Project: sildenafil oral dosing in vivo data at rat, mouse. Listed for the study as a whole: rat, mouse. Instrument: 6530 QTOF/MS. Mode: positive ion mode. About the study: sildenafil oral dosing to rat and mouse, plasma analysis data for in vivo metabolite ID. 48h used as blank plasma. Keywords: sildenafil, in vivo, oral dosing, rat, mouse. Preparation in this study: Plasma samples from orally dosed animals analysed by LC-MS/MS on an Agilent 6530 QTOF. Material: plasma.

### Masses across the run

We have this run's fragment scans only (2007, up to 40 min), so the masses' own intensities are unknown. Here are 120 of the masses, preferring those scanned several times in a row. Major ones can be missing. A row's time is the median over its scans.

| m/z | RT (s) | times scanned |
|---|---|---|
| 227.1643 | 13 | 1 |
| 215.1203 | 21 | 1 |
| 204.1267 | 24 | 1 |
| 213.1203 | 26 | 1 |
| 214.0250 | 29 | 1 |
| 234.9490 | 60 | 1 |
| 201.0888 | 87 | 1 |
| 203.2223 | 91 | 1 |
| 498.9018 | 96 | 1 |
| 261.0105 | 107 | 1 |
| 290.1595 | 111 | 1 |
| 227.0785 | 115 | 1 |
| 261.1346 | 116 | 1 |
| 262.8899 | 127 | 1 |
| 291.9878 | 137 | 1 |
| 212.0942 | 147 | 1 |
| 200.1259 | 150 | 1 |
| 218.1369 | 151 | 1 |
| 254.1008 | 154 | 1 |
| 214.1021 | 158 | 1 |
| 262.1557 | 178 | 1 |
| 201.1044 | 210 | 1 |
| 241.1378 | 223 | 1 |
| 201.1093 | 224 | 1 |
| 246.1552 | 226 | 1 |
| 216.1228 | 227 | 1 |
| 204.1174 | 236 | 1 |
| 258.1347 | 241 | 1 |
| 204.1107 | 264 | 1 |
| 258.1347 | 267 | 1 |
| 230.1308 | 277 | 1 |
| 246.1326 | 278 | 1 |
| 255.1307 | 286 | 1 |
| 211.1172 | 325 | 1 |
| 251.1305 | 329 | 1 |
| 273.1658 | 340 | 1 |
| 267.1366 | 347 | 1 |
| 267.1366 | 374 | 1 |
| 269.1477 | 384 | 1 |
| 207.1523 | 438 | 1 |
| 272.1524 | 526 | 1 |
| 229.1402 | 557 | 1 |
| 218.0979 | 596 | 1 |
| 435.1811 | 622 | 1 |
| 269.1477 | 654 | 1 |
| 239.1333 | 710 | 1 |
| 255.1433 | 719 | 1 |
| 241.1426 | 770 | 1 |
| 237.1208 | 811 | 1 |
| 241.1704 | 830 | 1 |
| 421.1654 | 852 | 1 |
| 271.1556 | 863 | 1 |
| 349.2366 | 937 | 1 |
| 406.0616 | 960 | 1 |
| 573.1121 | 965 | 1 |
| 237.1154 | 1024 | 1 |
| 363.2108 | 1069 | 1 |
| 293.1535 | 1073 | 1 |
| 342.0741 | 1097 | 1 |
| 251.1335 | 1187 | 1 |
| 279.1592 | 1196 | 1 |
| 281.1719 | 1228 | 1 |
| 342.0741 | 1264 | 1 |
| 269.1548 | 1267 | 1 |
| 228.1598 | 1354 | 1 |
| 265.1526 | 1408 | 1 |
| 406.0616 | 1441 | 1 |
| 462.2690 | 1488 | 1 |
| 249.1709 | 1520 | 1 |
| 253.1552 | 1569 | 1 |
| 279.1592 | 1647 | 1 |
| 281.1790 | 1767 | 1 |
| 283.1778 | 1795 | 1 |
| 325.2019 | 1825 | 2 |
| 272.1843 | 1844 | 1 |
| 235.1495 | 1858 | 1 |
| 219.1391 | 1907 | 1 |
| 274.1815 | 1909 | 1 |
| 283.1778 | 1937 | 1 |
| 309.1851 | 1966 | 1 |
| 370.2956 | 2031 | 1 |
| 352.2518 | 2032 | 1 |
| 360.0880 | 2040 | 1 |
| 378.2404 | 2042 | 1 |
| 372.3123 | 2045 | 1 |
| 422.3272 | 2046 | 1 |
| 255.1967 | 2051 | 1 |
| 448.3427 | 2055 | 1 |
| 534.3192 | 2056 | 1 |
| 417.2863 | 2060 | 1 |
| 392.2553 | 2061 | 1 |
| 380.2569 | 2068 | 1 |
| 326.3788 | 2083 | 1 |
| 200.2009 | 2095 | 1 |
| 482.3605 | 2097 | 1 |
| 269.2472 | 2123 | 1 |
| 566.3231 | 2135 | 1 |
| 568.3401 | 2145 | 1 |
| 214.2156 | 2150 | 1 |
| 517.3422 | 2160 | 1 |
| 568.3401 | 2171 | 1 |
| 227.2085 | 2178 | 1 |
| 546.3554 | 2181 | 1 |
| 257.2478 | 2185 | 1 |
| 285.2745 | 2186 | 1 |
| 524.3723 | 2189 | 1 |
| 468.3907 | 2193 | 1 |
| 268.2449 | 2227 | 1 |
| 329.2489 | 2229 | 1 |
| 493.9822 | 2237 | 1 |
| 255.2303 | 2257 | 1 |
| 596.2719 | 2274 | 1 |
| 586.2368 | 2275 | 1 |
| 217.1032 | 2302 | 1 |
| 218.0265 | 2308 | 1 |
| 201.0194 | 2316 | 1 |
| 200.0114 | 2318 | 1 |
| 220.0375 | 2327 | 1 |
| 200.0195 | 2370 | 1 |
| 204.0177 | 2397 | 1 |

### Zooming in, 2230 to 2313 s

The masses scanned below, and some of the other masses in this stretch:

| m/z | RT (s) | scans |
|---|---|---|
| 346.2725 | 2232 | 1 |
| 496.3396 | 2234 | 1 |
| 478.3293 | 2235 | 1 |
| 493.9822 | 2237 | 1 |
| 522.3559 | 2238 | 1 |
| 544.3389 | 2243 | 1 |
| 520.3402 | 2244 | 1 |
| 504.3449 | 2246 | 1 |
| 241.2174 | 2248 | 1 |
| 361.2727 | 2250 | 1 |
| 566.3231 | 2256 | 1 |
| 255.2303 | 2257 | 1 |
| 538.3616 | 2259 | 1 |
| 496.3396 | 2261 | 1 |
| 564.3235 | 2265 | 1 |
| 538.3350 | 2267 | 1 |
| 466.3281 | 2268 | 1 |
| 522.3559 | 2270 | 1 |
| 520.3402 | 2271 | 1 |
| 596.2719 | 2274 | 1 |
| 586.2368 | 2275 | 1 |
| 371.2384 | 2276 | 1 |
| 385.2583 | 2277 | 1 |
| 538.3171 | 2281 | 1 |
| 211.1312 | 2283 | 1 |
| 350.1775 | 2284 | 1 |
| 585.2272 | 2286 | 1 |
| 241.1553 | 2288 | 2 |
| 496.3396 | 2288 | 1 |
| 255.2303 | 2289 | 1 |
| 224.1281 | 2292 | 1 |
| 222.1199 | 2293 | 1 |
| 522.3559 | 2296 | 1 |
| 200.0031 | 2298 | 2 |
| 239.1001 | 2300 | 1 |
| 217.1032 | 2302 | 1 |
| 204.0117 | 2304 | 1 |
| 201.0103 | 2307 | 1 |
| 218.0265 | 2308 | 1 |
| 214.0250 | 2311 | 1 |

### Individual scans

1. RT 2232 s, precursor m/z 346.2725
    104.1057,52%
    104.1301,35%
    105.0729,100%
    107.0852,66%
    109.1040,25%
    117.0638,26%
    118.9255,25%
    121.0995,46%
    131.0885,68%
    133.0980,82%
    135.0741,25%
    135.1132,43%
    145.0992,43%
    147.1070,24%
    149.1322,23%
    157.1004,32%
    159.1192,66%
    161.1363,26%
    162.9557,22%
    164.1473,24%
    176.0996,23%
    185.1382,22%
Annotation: Low-mass fragments fit 149.1322 C11H17+, 135.1132 C5H15N2O2+, 107.0852 C8H11+.

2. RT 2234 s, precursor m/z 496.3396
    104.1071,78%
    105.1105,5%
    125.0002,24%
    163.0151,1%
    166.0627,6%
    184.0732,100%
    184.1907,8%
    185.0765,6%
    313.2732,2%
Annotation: Fragments are those of a lysophosphatidylcholine. Mass fits LPC 16:0, C24H50NO7P, as [M+H]+.
Peak assignments:
- 104.1071 C5H14NO+
- 125.0002 C2H6O4P+
- 166.0627 C5H13NO3P+
- 184.0732 C5H15NO4P+

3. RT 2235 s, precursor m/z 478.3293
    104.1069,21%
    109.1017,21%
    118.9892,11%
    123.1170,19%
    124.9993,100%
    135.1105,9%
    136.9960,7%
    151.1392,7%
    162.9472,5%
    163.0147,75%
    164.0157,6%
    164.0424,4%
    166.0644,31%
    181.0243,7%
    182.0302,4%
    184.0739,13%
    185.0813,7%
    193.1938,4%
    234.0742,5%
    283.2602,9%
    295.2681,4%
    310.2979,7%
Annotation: The ion is C24H49NO6P+. (p = 0.97).
Peak assignments:
- 104.1069 C5H14NO+
- 109.1017 C8H13+
- 118.9892 C3H4O3P+
- 123.1170 C9H15+
- 124.9993 C2H6O4P+
- 163.0147 C5H8O4P+
- 166.0644 C12H8N+
- 184.0739 C5H15NO4P+

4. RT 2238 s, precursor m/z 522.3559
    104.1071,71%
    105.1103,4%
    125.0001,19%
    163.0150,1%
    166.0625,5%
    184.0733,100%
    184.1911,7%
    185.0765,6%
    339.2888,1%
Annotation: Level 3: LPC 18:1 | C26H52NO7P | [M+H]+. The chain is known only by its carbons and double bonds.
Peak assignments:
- 104.1071 C5H14NO+
- 125.0001 C2H6O4P+
- 166.0625 C5H13NO3P+
- 184.0733 C5H15NO4P+

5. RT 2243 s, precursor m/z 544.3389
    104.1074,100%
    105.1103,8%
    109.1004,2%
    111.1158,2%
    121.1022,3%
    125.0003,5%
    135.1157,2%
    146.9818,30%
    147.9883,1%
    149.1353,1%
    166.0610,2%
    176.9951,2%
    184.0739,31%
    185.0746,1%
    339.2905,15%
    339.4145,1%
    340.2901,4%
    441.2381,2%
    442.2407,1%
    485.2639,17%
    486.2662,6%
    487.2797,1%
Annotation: C26H52NO7P, [M+Na]+: LPC 18:1 or an isomer (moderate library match). The chain is known only by its carbons and double bonds.
Peak assignments:
- 104.1074 C5H14NO+
- 109.1004 C8H13+
- 146.9818 C2H5NaO4P+
- 339.2905 C21H39O3+
- 441.2381 C21H39NaO6P+
- 485.2639 C23H43NaO7P+ (loss of C3H9N)

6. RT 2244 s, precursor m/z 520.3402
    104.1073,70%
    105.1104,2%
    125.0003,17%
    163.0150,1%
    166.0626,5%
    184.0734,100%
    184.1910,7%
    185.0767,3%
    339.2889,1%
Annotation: [M+H]+ of LPC 18:2, C26H50NO7P (rule-based lipid annotation).
Peak assignments:
- 104.1073 C5H14NO+
- 125.0003 C2H6O4P+
- 166.0626 C5H13NO3P+
- 184.0734 C5H15NO4P+

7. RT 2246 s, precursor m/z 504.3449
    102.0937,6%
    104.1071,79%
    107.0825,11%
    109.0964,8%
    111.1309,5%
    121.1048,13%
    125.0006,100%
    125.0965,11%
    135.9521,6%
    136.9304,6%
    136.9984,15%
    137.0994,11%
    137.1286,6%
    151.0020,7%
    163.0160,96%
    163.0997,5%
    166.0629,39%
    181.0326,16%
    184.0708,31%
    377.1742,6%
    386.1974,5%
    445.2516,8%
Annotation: The ion is C26H51NO6P+. (p = 0.92).
Peak assignments:
- 104.1071 C5H14NO+
- 125.0006 C2H6O4P+
- 125.0965 C8H13O+
- 163.0160 C5H8O4P+
- 166.0629 C5H13NO3P+

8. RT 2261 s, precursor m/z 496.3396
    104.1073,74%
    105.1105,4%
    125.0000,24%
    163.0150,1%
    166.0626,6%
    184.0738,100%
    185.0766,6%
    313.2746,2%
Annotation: Level 3: LPC 16:0 | C24H50NO7P | [M+H]+.
Peak assignments:
- 104.1073 C5H14NO+
- 125.0000 C2H6O4P+
- 166.0626 C5H13NO3P+
- 184.0738 C5H15NO4P+

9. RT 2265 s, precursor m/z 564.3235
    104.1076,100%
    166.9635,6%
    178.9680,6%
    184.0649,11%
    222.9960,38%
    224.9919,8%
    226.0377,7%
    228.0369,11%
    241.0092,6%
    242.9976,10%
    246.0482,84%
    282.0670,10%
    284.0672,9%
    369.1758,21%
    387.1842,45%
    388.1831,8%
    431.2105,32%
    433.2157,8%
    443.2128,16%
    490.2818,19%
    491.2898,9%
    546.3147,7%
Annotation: Low-mass fragments fit 104.1076 C5H14NO+.

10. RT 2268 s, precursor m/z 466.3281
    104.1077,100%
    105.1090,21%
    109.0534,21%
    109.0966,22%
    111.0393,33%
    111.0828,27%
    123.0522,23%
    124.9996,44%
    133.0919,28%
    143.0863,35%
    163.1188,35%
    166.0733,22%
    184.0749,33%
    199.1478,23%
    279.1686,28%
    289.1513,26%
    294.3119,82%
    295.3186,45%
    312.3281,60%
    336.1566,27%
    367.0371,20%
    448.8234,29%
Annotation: Tentative composition C23H49NO6P+. This scan alone may not settle the call.

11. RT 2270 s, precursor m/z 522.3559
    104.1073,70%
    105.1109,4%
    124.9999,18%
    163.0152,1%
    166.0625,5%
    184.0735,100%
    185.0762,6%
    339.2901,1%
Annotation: [M+H]+ of LPC 18:1, C26H52NO7P (rule-based lipid annotation).
Peak assignments:
- 104.1073 C5H14NO+
- 124.9999 C2H6O4P+
- 166.0625 C5H13NO3P+
- 184.0735 C5H15NO4P+

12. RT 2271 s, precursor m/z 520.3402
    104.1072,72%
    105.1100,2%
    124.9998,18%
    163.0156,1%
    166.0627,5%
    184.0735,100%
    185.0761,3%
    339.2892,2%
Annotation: Lipid: LPC 18:2 (C26H50NO7P, [M+H]+).
Peak assignments:
- 104.1072 C5H14NO+
- 124.9998 C2H6O4P+
- 166.0627 C5H13NO3P+
- 184.0735 C5H15NO4P+

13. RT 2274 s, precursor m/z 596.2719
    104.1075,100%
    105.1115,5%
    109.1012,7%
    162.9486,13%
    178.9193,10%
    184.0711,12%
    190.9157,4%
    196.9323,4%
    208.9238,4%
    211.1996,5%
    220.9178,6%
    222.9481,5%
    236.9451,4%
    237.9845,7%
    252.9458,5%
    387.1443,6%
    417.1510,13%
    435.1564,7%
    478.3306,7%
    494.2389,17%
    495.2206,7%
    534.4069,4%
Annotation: Low-mass fragments fit 109.1012 C8H13+, 104.1075 C5H14NO+.

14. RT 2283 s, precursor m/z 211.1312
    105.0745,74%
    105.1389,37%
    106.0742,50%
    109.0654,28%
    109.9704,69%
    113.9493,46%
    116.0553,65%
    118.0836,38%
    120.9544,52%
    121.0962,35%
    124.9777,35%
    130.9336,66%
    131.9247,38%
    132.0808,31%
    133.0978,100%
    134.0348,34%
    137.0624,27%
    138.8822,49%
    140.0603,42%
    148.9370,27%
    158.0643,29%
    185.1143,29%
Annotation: Low-mass fragments fit 132.0808 C9H10N+.

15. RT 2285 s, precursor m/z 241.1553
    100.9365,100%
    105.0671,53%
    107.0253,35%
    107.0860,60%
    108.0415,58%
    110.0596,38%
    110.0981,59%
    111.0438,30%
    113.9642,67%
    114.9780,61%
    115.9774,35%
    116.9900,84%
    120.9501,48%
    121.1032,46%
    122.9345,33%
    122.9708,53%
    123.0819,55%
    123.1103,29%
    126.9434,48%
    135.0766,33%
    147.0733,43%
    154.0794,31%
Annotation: Tentative composition C12H21N2O3+. This scan alone may not settle the call. Some main peaks are unassigned, so the spectrum may be mixed.

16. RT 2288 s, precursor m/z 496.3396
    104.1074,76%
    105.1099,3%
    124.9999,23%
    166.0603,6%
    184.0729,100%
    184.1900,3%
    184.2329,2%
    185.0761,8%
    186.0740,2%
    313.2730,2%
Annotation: Lipid: LPC 16:0 (C24H50NO7P, [M+H]+).
Peak assignments:
- 104.1074 C5H14NO+
- 124.9999 C2H6O4P+
- 184.0729 C5H15NO4P+

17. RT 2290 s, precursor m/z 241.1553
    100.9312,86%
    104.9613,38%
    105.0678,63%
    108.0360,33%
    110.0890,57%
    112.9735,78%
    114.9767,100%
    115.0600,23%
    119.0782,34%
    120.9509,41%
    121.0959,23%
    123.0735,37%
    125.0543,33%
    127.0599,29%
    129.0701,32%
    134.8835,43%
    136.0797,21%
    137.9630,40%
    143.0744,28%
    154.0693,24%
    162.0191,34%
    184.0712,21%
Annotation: Tentative composition C12H21N2O3+. This scan alone may not settle the call. Some main peaks are unassigned, so the spectrum may be mixed.

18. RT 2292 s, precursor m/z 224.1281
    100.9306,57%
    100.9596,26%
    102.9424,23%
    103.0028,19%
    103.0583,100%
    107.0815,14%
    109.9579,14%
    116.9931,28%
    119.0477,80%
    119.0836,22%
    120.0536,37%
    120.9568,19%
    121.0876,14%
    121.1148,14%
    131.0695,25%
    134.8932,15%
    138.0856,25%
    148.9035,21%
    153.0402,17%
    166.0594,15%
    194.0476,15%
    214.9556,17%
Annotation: Tentative composition C12H18NO3+. Some main peaks are unassigned, so the spectrum may be mixed.

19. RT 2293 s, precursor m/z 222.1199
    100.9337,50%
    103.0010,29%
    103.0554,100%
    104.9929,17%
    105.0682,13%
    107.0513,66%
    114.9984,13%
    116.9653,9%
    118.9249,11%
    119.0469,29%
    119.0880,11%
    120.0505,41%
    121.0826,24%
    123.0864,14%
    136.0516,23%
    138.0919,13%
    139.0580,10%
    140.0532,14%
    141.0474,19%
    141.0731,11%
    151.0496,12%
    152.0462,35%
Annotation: Low-mass fragments fit 138.0919 C8H12NO+.

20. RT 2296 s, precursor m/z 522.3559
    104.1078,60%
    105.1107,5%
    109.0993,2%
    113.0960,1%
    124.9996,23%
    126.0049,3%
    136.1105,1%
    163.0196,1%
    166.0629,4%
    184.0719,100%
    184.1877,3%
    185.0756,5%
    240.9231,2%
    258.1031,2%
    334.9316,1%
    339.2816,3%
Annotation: Fragments are those of a lysophosphatidylcholine. Mass fits LPC 18:1, C26H52NO7P, as [M+H]+.
Peak assignments:
- 104.1078 C5H14NO+
- 124.9996 C2H6O4P+

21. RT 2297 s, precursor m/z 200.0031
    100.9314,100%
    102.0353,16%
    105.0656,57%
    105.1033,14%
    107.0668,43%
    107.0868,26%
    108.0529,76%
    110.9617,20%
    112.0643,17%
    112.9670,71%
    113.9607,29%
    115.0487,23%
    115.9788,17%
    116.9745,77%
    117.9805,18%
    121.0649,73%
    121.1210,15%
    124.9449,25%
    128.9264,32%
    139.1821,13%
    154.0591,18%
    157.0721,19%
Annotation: No confident match or formula.

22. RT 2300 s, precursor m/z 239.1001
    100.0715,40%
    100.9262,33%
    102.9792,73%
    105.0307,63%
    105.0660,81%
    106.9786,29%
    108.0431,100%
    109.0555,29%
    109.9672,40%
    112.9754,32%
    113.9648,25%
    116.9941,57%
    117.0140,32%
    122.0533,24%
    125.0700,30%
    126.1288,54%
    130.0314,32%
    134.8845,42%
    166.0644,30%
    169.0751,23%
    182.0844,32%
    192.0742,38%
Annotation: Low-mass fragments fit 105.0660 C3H9N2O2+.

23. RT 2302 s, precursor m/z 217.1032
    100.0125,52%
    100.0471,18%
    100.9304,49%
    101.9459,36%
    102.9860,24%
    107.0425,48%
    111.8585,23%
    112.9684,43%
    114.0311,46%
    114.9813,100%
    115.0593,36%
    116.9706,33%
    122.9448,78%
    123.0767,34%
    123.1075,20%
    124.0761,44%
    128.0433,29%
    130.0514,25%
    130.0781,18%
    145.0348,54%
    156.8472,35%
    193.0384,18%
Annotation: No annotation.

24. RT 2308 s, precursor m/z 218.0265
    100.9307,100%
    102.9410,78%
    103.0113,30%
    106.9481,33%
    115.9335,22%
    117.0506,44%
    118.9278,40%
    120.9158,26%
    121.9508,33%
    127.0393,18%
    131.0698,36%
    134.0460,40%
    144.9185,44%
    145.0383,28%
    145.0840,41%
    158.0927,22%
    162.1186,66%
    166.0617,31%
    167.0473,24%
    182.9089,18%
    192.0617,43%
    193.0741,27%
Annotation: No confident match or formula.

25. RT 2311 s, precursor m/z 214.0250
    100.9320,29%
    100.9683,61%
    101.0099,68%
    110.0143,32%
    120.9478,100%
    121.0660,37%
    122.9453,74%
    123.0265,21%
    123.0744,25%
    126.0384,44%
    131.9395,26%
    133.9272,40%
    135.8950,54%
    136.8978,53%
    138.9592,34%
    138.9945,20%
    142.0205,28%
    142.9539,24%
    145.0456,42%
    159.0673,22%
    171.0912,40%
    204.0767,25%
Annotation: No annotation.

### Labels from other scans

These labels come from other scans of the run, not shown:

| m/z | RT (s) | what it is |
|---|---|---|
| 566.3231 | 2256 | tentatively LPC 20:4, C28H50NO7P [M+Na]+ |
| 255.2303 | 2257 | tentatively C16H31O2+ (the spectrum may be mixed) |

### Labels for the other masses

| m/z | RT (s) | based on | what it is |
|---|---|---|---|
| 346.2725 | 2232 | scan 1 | not assigned |
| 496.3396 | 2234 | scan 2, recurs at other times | LPC 16:0, C24H50NO7P [M+H]+ (perhaps background, or a peak's tail) |
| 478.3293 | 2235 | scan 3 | C24H49NO6P+ |
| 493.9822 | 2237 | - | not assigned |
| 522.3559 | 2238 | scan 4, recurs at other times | LPC 18:1, C26H52NO7P [M+H]+ (perhaps background, or a peak's tail) |
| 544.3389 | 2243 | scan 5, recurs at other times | tentatively LPC 18:1 or an isomer, C26H52NO7P [M+Na]+ (perhaps background, or a peak's tail) |
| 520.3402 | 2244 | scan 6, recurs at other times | LPC 18:2, C26H50NO7P [M+H]+ (perhaps background, or a peak's tail) |
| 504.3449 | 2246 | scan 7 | C26H51NO6P+ |
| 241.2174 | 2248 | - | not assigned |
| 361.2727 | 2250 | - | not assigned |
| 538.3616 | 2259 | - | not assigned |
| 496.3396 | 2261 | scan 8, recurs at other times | LPC 16:0, C24H50NO7P [M+H]+ (perhaps background, or a peak's tail) |
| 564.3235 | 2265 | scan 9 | not assigned |
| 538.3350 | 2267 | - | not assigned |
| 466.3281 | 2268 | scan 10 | tentatively C23H49NO6P+ |
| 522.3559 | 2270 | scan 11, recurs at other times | LPC 18:1, C26H52NO7P [M+H]+ (perhaps background, or a peak's tail) |
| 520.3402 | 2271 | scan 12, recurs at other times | LPC 18:2, C26H50NO7P [M+H]+ (perhaps background, or a peak's tail) |
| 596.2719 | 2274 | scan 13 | not assigned |
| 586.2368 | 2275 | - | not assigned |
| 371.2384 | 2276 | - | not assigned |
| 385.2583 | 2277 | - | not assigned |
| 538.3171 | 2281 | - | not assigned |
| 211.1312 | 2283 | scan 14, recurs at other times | not assigned (perhaps background, or a peak's tail) |
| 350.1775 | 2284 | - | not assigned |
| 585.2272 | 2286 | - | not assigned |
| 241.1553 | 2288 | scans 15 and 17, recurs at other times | tentatively C12H21N2O3+ (the spectrum may be mixed) (perhaps background, or a peak's tail) |
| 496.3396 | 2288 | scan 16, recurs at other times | LPC 16:0, C24H50NO7P [M+H]+ (perhaps background, or a peak's tail) |
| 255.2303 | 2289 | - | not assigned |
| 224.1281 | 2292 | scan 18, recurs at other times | tentatively C12H18NO3+ (the spectrum may be mixed) (perhaps background, or a peak's tail) |
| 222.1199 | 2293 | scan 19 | not assigned |
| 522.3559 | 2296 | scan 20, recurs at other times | LPC 18:1, C26H52NO7P [M+H]+ (perhaps background, or a peak's tail) |
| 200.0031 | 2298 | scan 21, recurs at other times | not assigned (perhaps background, or a peak's tail) |
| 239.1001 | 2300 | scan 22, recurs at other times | not assigned (perhaps background, or a peak's tail) |
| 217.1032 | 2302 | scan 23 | not assigned |
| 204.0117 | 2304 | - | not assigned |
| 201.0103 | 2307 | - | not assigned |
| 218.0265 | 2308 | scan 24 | not assigned |
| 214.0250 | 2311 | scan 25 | not assigned |